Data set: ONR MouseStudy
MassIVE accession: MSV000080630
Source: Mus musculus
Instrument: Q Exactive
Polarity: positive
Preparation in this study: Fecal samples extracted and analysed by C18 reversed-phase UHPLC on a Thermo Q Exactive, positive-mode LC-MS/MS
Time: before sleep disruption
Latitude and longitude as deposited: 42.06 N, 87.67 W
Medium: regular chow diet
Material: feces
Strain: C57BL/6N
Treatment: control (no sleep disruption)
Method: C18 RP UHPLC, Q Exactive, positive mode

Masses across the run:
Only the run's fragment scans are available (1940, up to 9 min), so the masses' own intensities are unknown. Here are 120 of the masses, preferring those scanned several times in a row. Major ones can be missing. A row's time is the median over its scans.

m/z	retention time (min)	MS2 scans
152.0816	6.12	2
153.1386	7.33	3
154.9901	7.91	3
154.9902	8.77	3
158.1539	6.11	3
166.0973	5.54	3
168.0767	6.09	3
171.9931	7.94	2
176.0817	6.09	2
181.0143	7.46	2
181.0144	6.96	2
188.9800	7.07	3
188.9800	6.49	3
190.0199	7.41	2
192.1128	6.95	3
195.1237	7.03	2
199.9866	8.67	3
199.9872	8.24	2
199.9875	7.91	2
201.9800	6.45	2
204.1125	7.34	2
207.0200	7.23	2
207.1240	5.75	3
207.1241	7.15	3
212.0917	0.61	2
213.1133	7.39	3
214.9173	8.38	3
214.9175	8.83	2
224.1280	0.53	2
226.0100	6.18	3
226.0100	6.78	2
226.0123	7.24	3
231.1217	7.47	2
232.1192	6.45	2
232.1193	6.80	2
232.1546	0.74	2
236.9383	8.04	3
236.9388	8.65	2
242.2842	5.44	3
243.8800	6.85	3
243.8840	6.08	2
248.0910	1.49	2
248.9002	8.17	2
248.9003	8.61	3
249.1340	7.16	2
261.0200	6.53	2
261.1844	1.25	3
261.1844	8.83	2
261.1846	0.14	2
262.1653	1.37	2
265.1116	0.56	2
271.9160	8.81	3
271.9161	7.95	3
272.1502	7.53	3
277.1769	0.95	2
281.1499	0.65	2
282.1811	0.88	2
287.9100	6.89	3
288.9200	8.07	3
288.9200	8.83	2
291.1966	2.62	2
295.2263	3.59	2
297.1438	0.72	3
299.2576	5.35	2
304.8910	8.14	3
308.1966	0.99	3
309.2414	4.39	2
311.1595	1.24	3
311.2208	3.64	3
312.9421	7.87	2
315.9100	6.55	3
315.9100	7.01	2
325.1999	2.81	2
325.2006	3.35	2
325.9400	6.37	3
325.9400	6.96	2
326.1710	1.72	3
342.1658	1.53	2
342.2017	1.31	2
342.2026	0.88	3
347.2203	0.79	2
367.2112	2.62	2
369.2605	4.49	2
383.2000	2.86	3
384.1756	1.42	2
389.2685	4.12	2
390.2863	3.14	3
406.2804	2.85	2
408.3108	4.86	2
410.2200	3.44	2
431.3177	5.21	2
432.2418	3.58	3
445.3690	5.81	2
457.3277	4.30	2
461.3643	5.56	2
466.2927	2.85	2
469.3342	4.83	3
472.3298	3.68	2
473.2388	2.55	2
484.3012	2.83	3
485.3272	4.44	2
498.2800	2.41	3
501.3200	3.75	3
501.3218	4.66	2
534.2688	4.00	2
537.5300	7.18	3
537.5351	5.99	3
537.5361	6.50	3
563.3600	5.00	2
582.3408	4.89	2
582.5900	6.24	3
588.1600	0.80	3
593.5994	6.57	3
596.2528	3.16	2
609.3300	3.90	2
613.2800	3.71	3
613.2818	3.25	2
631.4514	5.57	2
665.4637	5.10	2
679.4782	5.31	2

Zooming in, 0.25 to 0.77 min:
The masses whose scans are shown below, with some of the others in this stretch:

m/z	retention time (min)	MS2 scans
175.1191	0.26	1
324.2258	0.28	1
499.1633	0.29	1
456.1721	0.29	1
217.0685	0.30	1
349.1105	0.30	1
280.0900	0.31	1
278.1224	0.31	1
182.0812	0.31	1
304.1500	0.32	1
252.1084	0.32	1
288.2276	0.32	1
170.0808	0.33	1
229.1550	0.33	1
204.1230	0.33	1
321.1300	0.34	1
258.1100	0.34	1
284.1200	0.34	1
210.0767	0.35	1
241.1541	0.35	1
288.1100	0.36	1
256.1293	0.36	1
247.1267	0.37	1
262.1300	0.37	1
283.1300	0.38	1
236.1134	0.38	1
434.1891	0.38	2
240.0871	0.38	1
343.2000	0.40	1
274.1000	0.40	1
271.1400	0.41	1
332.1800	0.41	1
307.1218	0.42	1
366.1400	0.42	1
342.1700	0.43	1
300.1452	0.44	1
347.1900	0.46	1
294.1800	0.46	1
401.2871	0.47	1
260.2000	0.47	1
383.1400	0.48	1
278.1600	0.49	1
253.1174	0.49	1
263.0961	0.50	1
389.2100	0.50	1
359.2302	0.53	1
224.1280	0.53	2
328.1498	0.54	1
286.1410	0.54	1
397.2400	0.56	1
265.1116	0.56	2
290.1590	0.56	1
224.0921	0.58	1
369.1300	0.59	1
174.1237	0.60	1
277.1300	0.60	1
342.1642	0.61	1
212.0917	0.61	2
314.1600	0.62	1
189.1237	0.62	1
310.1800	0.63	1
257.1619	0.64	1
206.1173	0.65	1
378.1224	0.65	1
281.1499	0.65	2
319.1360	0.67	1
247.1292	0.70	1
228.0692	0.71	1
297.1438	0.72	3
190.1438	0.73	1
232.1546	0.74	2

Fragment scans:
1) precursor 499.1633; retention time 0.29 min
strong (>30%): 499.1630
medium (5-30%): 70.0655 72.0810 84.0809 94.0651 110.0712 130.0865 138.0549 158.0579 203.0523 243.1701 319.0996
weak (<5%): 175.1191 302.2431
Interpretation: Losses from the precursor: C6H12O6 to 319.0996. Fragments with one fitting formula: 94.0651 C6H8N+, 84.0809 C5H10N+, 72.0810 C4H10N+, 70.0655 C4H8N+. Often a marker: 84.0809 (lysine or pipecolate immonium), 70.0655 (proline immonium); isomers are possible. Formula: undetermined. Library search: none.

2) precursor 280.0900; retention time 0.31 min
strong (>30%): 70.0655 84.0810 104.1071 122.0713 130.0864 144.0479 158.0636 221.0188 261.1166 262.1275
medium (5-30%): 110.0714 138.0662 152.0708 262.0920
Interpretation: Fragments with one fitting formula: 84.0810 C5H10N+, 70.0655 C4H8N+. Often a marker: 84.0810 (lysine or pipecolate immonium), 70.0655 (proline immonium); isomers are possible. Formula: undetermined. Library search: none.

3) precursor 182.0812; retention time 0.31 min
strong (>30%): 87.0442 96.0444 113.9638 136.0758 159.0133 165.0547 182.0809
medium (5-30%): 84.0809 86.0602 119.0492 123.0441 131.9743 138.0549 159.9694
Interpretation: [M+H]+ of C9H11NO3; best candidate, uncertain: Tyrosine, NC(Cc1ccc(O)cc1)C(=O)O. (p = 0.65).
Candidates for C9H11NO3 [M+H]+, with the chance of each: Tyrosine, NC(Cc1ccc(O)cc1)C(=O)O 0.65; other 0.35
Peak assignments: 182.0809 C9H12NO3+ precursor; 165.0547 C9H9O3+ loss of NH3; 138.0549 C7H8NO2+ loss of C2H4O; 136.0758 C8H10NO+ loss of CH2O2; 123.0441 C7H7O2+ loss of C2H5NO; 119.0492 C8H7O+ loss of CH5NO2; 96.0444 C5H6NO+ loss of C4H6O2; 87.0442 C4H7O2+ loss of C5H5NO; 86.0602 C4H8NO+ loss of C5H4O2; 84.0809 C5H10N+ loss of C4H2O3

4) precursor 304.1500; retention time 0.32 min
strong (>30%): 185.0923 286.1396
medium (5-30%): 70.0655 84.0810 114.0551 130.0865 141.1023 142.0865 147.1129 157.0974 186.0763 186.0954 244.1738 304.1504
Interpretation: Likely Nicotianamine, NC(CCNC(CCN1CCC1C(=O)O)C(=O)O)C(=O)O (C12H21N3O6, [M+H]+). (p = 0.73). Class: Carboxylic acids and derivatives.
Candidates for C12H21N3O6 [M+H]+, with the chance of each: Nicotianamine, NC(CCNC(CCN1CCC1C(=O)O)C(=O)O)C(=O)O 0.73; other 0.27
Peak assignments: 304.1504 C12H22N3O6+ precursor; 286.1396 C12H20N3O5+ loss of H2O; 186.0763 C8H12NO4+ (*C(CCN1CCC1C(=O)O)C(=O)O); 185.0923 C8H13N2O3+ loss of C4H9NO3; 157.0974 C7H13N2O2+ loss of C5H9NO4; 147.1129 C6H15N2O2+ loss of C6H7NO4; 142.0865 C7H12NO2+ loss of C5H10N2O4; 141.1023 C7H13N2O+ loss of C5H9NO5; 130.0865 C6H12NO2+ (*CCN1CCC1C(=O)O); 114.0551 C5H8NO2+ (*CN1CCC1C(=O)O); 84.0810 C5H10N+; 70.0655 C4H8N+

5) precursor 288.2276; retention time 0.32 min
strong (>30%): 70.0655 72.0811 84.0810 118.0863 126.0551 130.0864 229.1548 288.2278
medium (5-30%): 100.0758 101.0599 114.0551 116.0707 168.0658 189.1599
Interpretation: Losses from the precursor: C3H9N to 229.1548. Fragments with one fitting formula: 118.0863 C5H12NO2+, 116.0707 C5H10NO2+, 114.0551 C5H8NO2+, 84.0810 C5H10N+, 72.0811 C4H10N+, 70.0655 C4H8N+. Often a marker: 84.0810 (lysine or pipecolate immonium), 70.0655 (proline immonium); isomers are possible. Formula candidates: C14H30N3O3+, score 0.17. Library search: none.

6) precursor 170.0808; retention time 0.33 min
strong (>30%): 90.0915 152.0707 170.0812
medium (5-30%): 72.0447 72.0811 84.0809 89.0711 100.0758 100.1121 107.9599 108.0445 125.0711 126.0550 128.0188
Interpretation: The ion is C8H12NO3+.

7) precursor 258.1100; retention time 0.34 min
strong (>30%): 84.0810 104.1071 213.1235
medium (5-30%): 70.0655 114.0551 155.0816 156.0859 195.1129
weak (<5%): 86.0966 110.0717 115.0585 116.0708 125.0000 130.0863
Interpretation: Fragments with one fitting formula: 114.0551 C5H8NO2+, 104.1071 C5H14NO+, 84.0810 C5H10N+, 70.0655 C4H8N+. Often a marker: 104.1071 (choline), 84.0810 (lysine or pipecolate immonium); isomers are possible. Formula: undetermined. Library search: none.

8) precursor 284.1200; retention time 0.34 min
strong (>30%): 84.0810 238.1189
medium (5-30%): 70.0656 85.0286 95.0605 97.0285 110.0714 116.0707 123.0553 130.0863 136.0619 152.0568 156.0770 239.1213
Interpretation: Fragments with one fitting formula: 116.0707 C5H10NO2+, 95.0605 C5H7N2+, 85.0286 C4H5O2+, 84.0810 C5H10N+, 70.0656 C4H8N+. Often a marker: 84.0810 (lysine or pipecolate immonium), 70.0656 (proline immonium); isomers are possible. Formula: undetermined. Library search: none.

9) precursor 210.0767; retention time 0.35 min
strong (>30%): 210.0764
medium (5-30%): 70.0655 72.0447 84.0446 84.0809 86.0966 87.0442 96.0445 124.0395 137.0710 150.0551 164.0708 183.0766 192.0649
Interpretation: The ion is C10H12NO4+. (p = 0.97).
Peak assignments: 210.0764 C10H12NO4+ precursor; 192.0649 C10H10NO3+ loss of H2O; 164.0708 C9H10NO2+ loss of CH2O2; 150.0551 C8H8NO2+ loss of C2H4O2; 124.0395 C6H6NO2+ loss of C4H6O2; 96.0445 C5H6NO+ loss of C5H6O3; 87.0442 C4H7O2+ loss of C6H5NO2; 84.0446 C4H6NO+ loss of C6H6O3; 72.0447 C3H6NO+ loss of C7H6O3; 70.0655 C4H8N+ loss of C6H4O4

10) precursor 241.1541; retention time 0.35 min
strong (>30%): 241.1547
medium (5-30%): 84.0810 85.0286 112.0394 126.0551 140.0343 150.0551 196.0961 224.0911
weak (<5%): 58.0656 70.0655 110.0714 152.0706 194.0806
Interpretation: Best ion formula, uncertain: C12H21N2O3+. (p = 0.79).
Peak assignments: 241.1547 C12H21N2O3+ precursor; 196.0961 C10H14NO3+ loss of C2H7N; 152.0706 C8H10NO2+ loss of C4H11NO; 140.0343 C6H6NO3+ loss of C6H15N; 126.0551 C6H8NO2+ loss of C6H13NO; 112.0394 C5H6NO2+ loss of C7H15NO; 85.0286 C4H5O2+ loss of C8H16N2O; 84.0810 C5H10N+ loss of C7H11NO3; 70.0655 C4H8N+ loss of C8H13NO3; 58.0656 C3H8N+ loss of C9H13NO3

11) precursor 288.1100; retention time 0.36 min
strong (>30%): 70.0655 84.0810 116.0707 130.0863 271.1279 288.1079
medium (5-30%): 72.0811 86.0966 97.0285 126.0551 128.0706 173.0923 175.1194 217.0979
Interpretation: Fragments with one fitting formula: 116.0707 C5H10NO2+, 86.0966 C5H12N+, 84.0810 C5H10N+, 72.0811 C4H10N+, 70.0655 C4H8N+. Often a marker: 86.0966 (leucine or isoleucine immonium), 84.0810 (lysine or pipecolate immonium), 70.0655 (proline immonium); isomers are possible. Formula candidates: C11H19N3O4P+, score 0.43. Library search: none.

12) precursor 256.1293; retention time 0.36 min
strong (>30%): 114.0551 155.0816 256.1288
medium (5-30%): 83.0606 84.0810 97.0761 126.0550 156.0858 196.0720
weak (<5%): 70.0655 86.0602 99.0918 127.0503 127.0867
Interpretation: The ion is C11H18N3O4+. (p = 0.94). Class: Carboxylic acids and derivatives. This scan alone may not settle the call.
Peak assignments: 256.1288 C11H18N3O4+ precursor; 196.0720 C8H10N3O3+ loss of C3H8O; 155.0816 C7H11N2O2+ loss of C4H7NO2; 127.0867 C6H11N2O+ loss of C5H7NO3; 127.0503 C5H7N2O2+ loss of C6H11NO2; 126.0550 C6H8NO2+ loss of C5H10N2O2; 114.0551 C5H8NO2+ loss of C6H10N2O2; 99.0918 C5H11N2+ loss of C6H7NO4; 97.0761 C5H9N2+ loss of C6H9NO4; 86.0602 C4H8NO+ loss of C7H10N2O3; 84.0810 C5H10N+ loss of C6H8N2O4; 83.0606 C4H7N2+ loss of C7H11NO4; 70.0655 C4H8N+ loss of C7H10N2O4

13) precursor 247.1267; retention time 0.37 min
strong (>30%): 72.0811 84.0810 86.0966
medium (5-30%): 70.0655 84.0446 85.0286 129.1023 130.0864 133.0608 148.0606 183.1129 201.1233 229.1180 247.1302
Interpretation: C10H19N2O5+; most likely C10H18N2O5 as [M+H]+. No structure assigned. (p = 0.94). Class: Carboxylic acids and derivatives.
Candidates for C10H18N2O5 [M+H]+, with the chance of each: Ile-Asp, CCC(C)C(N)C(=O)NC(CC(=O)O)C(=O)O 0.13; Leu-Asp, CC(C)CC(N)C(=O)NC(CC(=O)O)C(=O)O 0.11; Asp-Ile, CCC(C)C(NC(=O)C(N)CC(=O)O)C(=O)O 0.07; other 0.69
Peak assignments: 247.1302 C10H19N2O5+ precursor; 229.1180 C10H17N2O4+ loss of H2O; 201.1233 C9H17N2O3+ loss of CH2O2; 183.1129 C9H15N2O2+ loss of CH2O2 + H2O; 148.0606 C5H10NO4+ loss of C5H9NO; 133.0608 C4H9N2O3+ loss of C6H10O2; 130.0864 C6H12NO2+ loss of C4H7NO3; 129.1023 C6H13N2O+ loss of C4H6O4; 86.0966 C5H12N+ loss of C5H7NO5; 85.0286 C4H5O2+ loss of C6H14N2O3; 84.0810 C5H10N+ loss of C5H9NO5; 84.0446 C4H6NO+ loss of C6H13NO4; 72.0811 C4H10N+ loss of C6H9NO5; 70.0655 C4H8N+ loss of C6H11NO5

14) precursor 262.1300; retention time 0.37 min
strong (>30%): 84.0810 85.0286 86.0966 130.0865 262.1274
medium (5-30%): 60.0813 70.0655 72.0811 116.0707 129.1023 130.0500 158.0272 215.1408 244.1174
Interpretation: Best ion formula, uncertain: C11H20NO6+. (p = 0.71).
Peak assignments: 262.1274 C11H20NO6+ precursor; 244.1174 C11H18NO5+ loss of H2O; 130.0865 C6H12NO2+ loss of C5H8O4; 130.0500 C5H8NO3+ loss of C6H12O3; 116.0707 C5H10NO2+ loss of C6H10O4; 86.0966 C5H12N+ loss of C6H8O6; 85.0286 C4H5O2+ loss of C7H15NO4; 84.0810 C5H10N+ loss of C6H10O6; 72.0811 C4H10N+ loss of C7H10O6; 70.0655 C4H8N+ loss of C7H12O6; 60.0813 C3H10N+

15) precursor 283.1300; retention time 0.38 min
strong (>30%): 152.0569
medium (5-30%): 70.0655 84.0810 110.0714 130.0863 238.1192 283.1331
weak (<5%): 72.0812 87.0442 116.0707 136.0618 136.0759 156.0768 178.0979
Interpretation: Best ion formula, uncertain: C13H19N2O5+. (p = 0.68).
Candidates for C13H18N2O5 [M+H]+, with the chance of each: 2-amino-6-[(2,3-dihydroxybenzoyl)amino]hexanoic acid, NC(CCCCNC(=O)c1cccc(O)c1O)C(=O)O 0.34; 6-amino-2-[(2,3-dihydroxybenzoyl)amino]hexanoic acid, NCCCCC(NC(=O)c1cccc(O)c1O)C(=O)O 0.18; other 0.48
Peak assignments: 152.0569 C7H8N2O2+•; 136.0759 C8H10NO+ loss of C5H9NO4; 130.0863 C6H12NO2+ loss of C7H7NO3; 84.0810 C5H10N+ loss of C8H9NO5; 70.0655 C4H8N+

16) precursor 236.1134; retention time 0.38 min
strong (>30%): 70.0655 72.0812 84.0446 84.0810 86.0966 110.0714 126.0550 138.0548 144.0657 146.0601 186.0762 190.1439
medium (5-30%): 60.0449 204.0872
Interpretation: Tentatively Methyl 2-acetamido-2-deoxy-glucopyranoside, COC1OC(CO)C(O)C(O)C1NC(C)=O or a related isomer (C9H17NO6, [M+H]+). (p = 0.68). Class: Organooxygen compounds.
Candidates for C9H17NO6 [M+H]+, with the chance of each: Methyl 2-acetamido-2-deoxy-glucopyranoside, COC1OC(CO)C(O)C(O)C1NC(C)=O 0.20; COC1C(O)C(CO)OC(O)C1NC(C)=O 0.03; other 0.77
Peak assignments: 204.0872 C8H14NO5+ loss of CH4O; 186.0762 C8H12NO4+; 146.0601 C9H8NO+; 144.0657 C6H10NO3+ loss of C3H8O3; 138.0548 C7H8NO2+; 126.0550 C6H8NO2+; 86.0966 C5H12N+ loss of C4H6O6; 84.0810 C5H10N+ loss of C4H8O6; 84.0446 C4H6NO+ loss of C5H12O5; 72.0812 C4H10N+ loss of C5H8O6; 70.0655 C4H8N+ loss of C5H10O6; 60.0449 C2H6NO+ loss of C7H12O5

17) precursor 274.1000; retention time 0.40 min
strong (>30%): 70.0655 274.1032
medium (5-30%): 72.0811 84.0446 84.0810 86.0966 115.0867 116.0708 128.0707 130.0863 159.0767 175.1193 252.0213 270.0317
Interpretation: Fragments with one fitting formula: 116.0708 C5H10NO2+, 115.0867 C5H11N2O+, 84.0810 C5H10N+, 84.0446 C4H6NO+, 72.0811 C4H10N+, 70.0655 C4H8N+. Often a marker: 84.0810 (lysine or pipecolate immonium), 84.0446 (glutamate or glutamine fragment), 70.0655 (proline immonium); isomers are possible. Formula: undetermined. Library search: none.

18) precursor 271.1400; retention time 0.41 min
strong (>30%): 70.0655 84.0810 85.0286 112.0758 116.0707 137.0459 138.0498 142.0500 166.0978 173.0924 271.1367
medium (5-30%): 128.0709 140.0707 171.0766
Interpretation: Fragments with one fitting formula: 142.0500 C6H8NO3+, 116.0707 C5H10NO2+, 85.0286 C4H5O2+, 84.0810 C5H10N+, 70.0655 C4H8N+. Often a marker: 84.0810 (lysine or pipecolate immonium), 70.0655 (proline immonium); isomers are possible. Formula candidates: C11H19N4O4+, score 0.42. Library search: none.

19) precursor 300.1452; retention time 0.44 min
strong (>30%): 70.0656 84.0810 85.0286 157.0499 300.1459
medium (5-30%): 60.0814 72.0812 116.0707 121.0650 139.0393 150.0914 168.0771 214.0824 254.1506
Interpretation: Best ion formula, uncertain: C14H22NO6+. This scan alone may not settle the call. (p = 0.75).
Peak assignments: 300.1459 C14H22NO6+ precursor; 214.0824 C10H14O5+•; 168.0771 C9H12O3+•; 157.0499 C7H9O4+ loss of C7H13NO2; 150.0914 C9H12NO+ loss of C5H10O5; 139.0393 C7H7O3+ loss of C7H15NO3; 121.0650 C8H9O+ loss of C6H13NO5; 116.0707 C5H10NO2+ loss of C9H12O4; 85.0286 C4H5O2+; 84.0810 C5H10N+; 72.0812 C4H10N+; 70.0656 C4H8N+; 60.0814 C3H10N+

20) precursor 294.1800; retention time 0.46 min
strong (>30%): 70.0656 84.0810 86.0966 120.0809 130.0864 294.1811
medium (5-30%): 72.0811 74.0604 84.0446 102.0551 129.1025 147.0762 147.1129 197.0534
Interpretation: Best ion formula, uncertain: C15H24N3O3+. This scan alone may not settle the call. (p = 0.75).
Peak assignments: 294.1811 C15H24N3O3+ precursor; 147.1129 C6H15N2O2+ loss of C9H9NO; 147.0762 C5H11N2O3+ loss of C10H13N; 130.0864 C6H12NO2+ loss of C9H12N2O; 129.1025 C6H13N2O+ loss of C9H11NO2; 120.0809 C8H10N+ loss of C7H14N2O3; 102.0551 C4H8NO2+ loss of C11H16N2O; 86.0966 C5H12N+; 84.0810 C5H10N+; 84.0446 C4H6NO+; 74.0604 C3H8NO+; 72.0811 C4H10N+; 70.0656 C4H8N+

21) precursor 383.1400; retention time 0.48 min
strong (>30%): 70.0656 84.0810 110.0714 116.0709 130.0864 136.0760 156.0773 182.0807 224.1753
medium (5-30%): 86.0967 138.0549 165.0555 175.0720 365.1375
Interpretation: Fragments with one fitting formula: 116.0709 C5H10NO2+, 86.0967 C5H12N+, 84.0810 C5H10N+, 70.0656 C4H8N+. Often a marker: 86.0967 (leucine or isoleucine immonium), 84.0810 (lysine or pipecolate immonium), 70.0656 (proline immonium); isomers are possible. Formula: undetermined. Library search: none.

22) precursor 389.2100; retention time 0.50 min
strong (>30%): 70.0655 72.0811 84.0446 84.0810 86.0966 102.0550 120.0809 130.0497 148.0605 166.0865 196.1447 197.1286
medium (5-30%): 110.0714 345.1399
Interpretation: Fragments with one fitting formula: 130.0497 C5H8NO3+, 120.0809 C8H10N+, 102.0550 C4H8NO2+, 86.0966 C5H12N+, 84.0810 C5H10N+, 84.0446 C4H6NO+, 72.0811 C4H10N+, 70.0655 C4H8N+. Often a marker: 120.0809 (phenylalanine immonium), 86.0966 (leucine or isoleucine immonium), 84.0810 (lysine or pipecolate immonium); isomers are possible. Formula candidates: C18H33N2O5S+, score 0.12. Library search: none.

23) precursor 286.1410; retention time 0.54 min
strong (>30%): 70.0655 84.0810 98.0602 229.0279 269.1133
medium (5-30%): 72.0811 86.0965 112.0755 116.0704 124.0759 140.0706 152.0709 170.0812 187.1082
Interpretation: Best ion formula, uncertain: C12H20N3O5+. The call may need more than this one scan. (p = 0.55).
Peak assignments: 269.1133 C12H17N2O5+ loss of NH3; 187.1082 C8H15N2O3+ loss of C4H5NO2; 170.0812 C8H12NO3+ loss of C4H8N2O2; 152.0709 C8H10NO2+ loss of C4H10N2O3; 140.0706 C7H10NO2+ loss of C5H10N2O3; 124.0759 C7H10NO+ loss of C5H10N2O4; 116.0704 C5H10NO2+ loss of C7H10N2O3; 112.0755 C6H10NO+ loss of C6H10N2O4; 98.0602 C5H8NO+ loss of C7H12N2O4; 86.0965 C5H12N+; 84.0810 C5H10N+; 72.0811 C4H10N+; 70.0655 C4H8N+

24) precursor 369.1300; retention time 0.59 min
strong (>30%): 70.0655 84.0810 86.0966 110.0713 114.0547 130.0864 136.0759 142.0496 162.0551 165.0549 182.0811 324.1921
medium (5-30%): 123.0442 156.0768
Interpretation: Fragments with one fitting formula: 142.0496 C6H8NO3+, 114.0547 C5H8NO2+, 86.0966 C5H12N+, 84.0810 C5H10N+, 70.0655 C4H8N+. Often a marker: 86.0966 (leucine or isoleucine immonium), 84.0810 (lysine or pipecolate immonium), 70.0655 (proline immonium); isomers are possible. Formula: undetermined. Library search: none.

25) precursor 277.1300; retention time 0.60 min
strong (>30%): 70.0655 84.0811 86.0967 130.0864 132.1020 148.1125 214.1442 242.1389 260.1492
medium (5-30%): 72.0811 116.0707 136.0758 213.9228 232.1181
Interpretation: Fragments with one fitting formula: 148.1125 C10H14N+, 116.0707 C5H10NO2+, 86.0967 C5H12N+, 84.0811 C5H10N+, 72.0811 C4H10N+, 70.0655 C4H8N+. Often a marker: 86.0967 (leucine or isoleucine immonium), 84.0811 (lysine or pipecolate immonium), 70.0655 (proline immonium); isomers are possible. Formula: undetermined. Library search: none.

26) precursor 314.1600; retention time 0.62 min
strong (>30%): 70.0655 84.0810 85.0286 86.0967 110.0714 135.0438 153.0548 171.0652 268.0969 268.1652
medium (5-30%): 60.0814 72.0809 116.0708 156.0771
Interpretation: Formula candidates: C15H24NO6+, score 0.56. Under C15H24NO6+: peaks explained: 171.0652 C8H11O4+, 153.0548 C8H9O3+, 135.0438 C8H7O2+, 116.0708 C5H10NO2+, 86.0967 C5H12N+, 85.0286 C4H5O2+, 84.0810 C5H10N+, 72.0809 C4H10N+, 70.0655 C4H8N+, 60.0814 C3H10N+. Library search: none.

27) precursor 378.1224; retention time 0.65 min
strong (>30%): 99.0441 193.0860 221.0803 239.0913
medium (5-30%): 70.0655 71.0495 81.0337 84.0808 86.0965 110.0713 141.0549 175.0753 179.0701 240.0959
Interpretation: Fragments with one fitting formula: 86.0965 C5H12N+, 84.0808 C5H10N+, 70.0655 C4H8N+. Often a marker: 86.0965 (leucine or isoleucine immonium), 84.0808 (lysine or pipecolate immonium), 70.0655 (proline immonium); isomers are possible. Formula: undetermined. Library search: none.

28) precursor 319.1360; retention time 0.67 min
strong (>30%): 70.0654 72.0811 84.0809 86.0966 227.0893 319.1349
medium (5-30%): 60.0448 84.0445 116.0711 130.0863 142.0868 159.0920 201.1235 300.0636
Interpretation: Fragments with one fitting formula: 142.0868 C7H12NO2+, 116.0711 C5H10NO2+, 86.0966 C5H12N+, 84.0809 C5H10N+, 84.0445 C4H6NO+, 72.0811 C4H10N+, 70.0654 C4H8N+, 60.0448 C2H6NO+. Often a marker: 86.0966 (leucine or isoleucine immonium), 84.0809 (lysine or pipecolate immonium), 70.0654 (proline immonium); isomers are possible. Formula: undetermined. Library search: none.

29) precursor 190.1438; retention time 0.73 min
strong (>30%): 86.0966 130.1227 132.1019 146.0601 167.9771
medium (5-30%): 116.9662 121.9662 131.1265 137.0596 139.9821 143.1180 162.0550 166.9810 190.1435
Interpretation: C9H20NO3+; most likely C9H19NO3 as [M+H]+. No structure assigned.

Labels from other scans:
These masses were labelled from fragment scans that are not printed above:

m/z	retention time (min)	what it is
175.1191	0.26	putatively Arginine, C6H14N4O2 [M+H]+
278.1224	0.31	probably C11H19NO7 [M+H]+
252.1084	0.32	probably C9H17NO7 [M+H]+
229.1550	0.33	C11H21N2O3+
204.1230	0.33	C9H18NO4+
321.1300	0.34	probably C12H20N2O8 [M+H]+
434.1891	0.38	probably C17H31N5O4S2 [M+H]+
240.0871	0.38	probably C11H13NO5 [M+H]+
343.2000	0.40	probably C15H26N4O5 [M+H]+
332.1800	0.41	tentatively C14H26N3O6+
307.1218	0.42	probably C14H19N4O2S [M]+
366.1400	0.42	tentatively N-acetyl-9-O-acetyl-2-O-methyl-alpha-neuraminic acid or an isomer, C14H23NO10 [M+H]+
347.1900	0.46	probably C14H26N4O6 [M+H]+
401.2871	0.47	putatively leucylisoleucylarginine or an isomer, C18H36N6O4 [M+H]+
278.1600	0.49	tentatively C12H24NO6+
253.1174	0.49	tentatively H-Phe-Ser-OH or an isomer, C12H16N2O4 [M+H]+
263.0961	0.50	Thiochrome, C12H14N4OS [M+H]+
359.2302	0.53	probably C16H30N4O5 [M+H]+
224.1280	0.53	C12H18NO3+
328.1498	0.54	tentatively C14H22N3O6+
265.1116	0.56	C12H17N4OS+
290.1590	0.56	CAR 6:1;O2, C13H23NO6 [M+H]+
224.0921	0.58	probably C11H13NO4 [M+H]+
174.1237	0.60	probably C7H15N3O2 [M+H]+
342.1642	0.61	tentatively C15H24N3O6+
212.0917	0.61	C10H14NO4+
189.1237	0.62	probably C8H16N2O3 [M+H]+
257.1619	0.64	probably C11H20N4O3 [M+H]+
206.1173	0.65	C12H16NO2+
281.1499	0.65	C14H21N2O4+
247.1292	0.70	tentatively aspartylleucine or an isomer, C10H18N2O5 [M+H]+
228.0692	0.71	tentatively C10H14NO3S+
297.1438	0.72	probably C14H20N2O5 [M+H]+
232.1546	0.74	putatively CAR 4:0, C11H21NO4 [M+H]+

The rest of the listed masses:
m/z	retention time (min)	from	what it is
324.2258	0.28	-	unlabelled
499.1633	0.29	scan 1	unlabelled
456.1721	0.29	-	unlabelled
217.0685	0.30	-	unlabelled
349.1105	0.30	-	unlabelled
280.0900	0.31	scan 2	unlabelled
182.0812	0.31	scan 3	tentatively Tyrosine, C9H11NO3 [M+H]+
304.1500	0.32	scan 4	likely Nicotianamine, C12H21N3O6 [M+H]+
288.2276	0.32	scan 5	unlabelled
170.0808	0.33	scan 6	probably C8H12NO3+
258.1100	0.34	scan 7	unlabelled
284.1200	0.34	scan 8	unlabelled
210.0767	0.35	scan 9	C10H12NO4+
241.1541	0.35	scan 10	tentatively C12H21N2O3+
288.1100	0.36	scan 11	unlabelled
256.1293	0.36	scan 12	probably C11H18N3O4+
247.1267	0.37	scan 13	probably C10H18N2O5 [M+H]+
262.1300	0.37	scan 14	tentatively C11H20NO6+
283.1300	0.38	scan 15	tentatively C13H19N2O5+
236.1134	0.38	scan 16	tentatively Methyl 2-acetamido-2-deoxy-glucopyranoside or an isomer, C9H17NO6 [M+H]+
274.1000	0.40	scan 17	unlabelled
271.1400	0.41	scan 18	unlabelled
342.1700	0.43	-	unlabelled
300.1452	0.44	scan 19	tentatively C14H22NO6+
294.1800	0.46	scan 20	tentatively C15H24N3O3+
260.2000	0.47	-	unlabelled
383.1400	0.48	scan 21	unlabelled
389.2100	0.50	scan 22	unlabelled
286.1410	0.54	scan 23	tentatively C12H20N3O5+
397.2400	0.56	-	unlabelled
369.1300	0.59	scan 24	unlabelled
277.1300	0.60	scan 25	unlabelled
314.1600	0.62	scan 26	unlabelled
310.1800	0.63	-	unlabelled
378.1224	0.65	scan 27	unlabelled
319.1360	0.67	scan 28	unlabelled
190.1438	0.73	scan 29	probably C9H19NO3 [M+H]+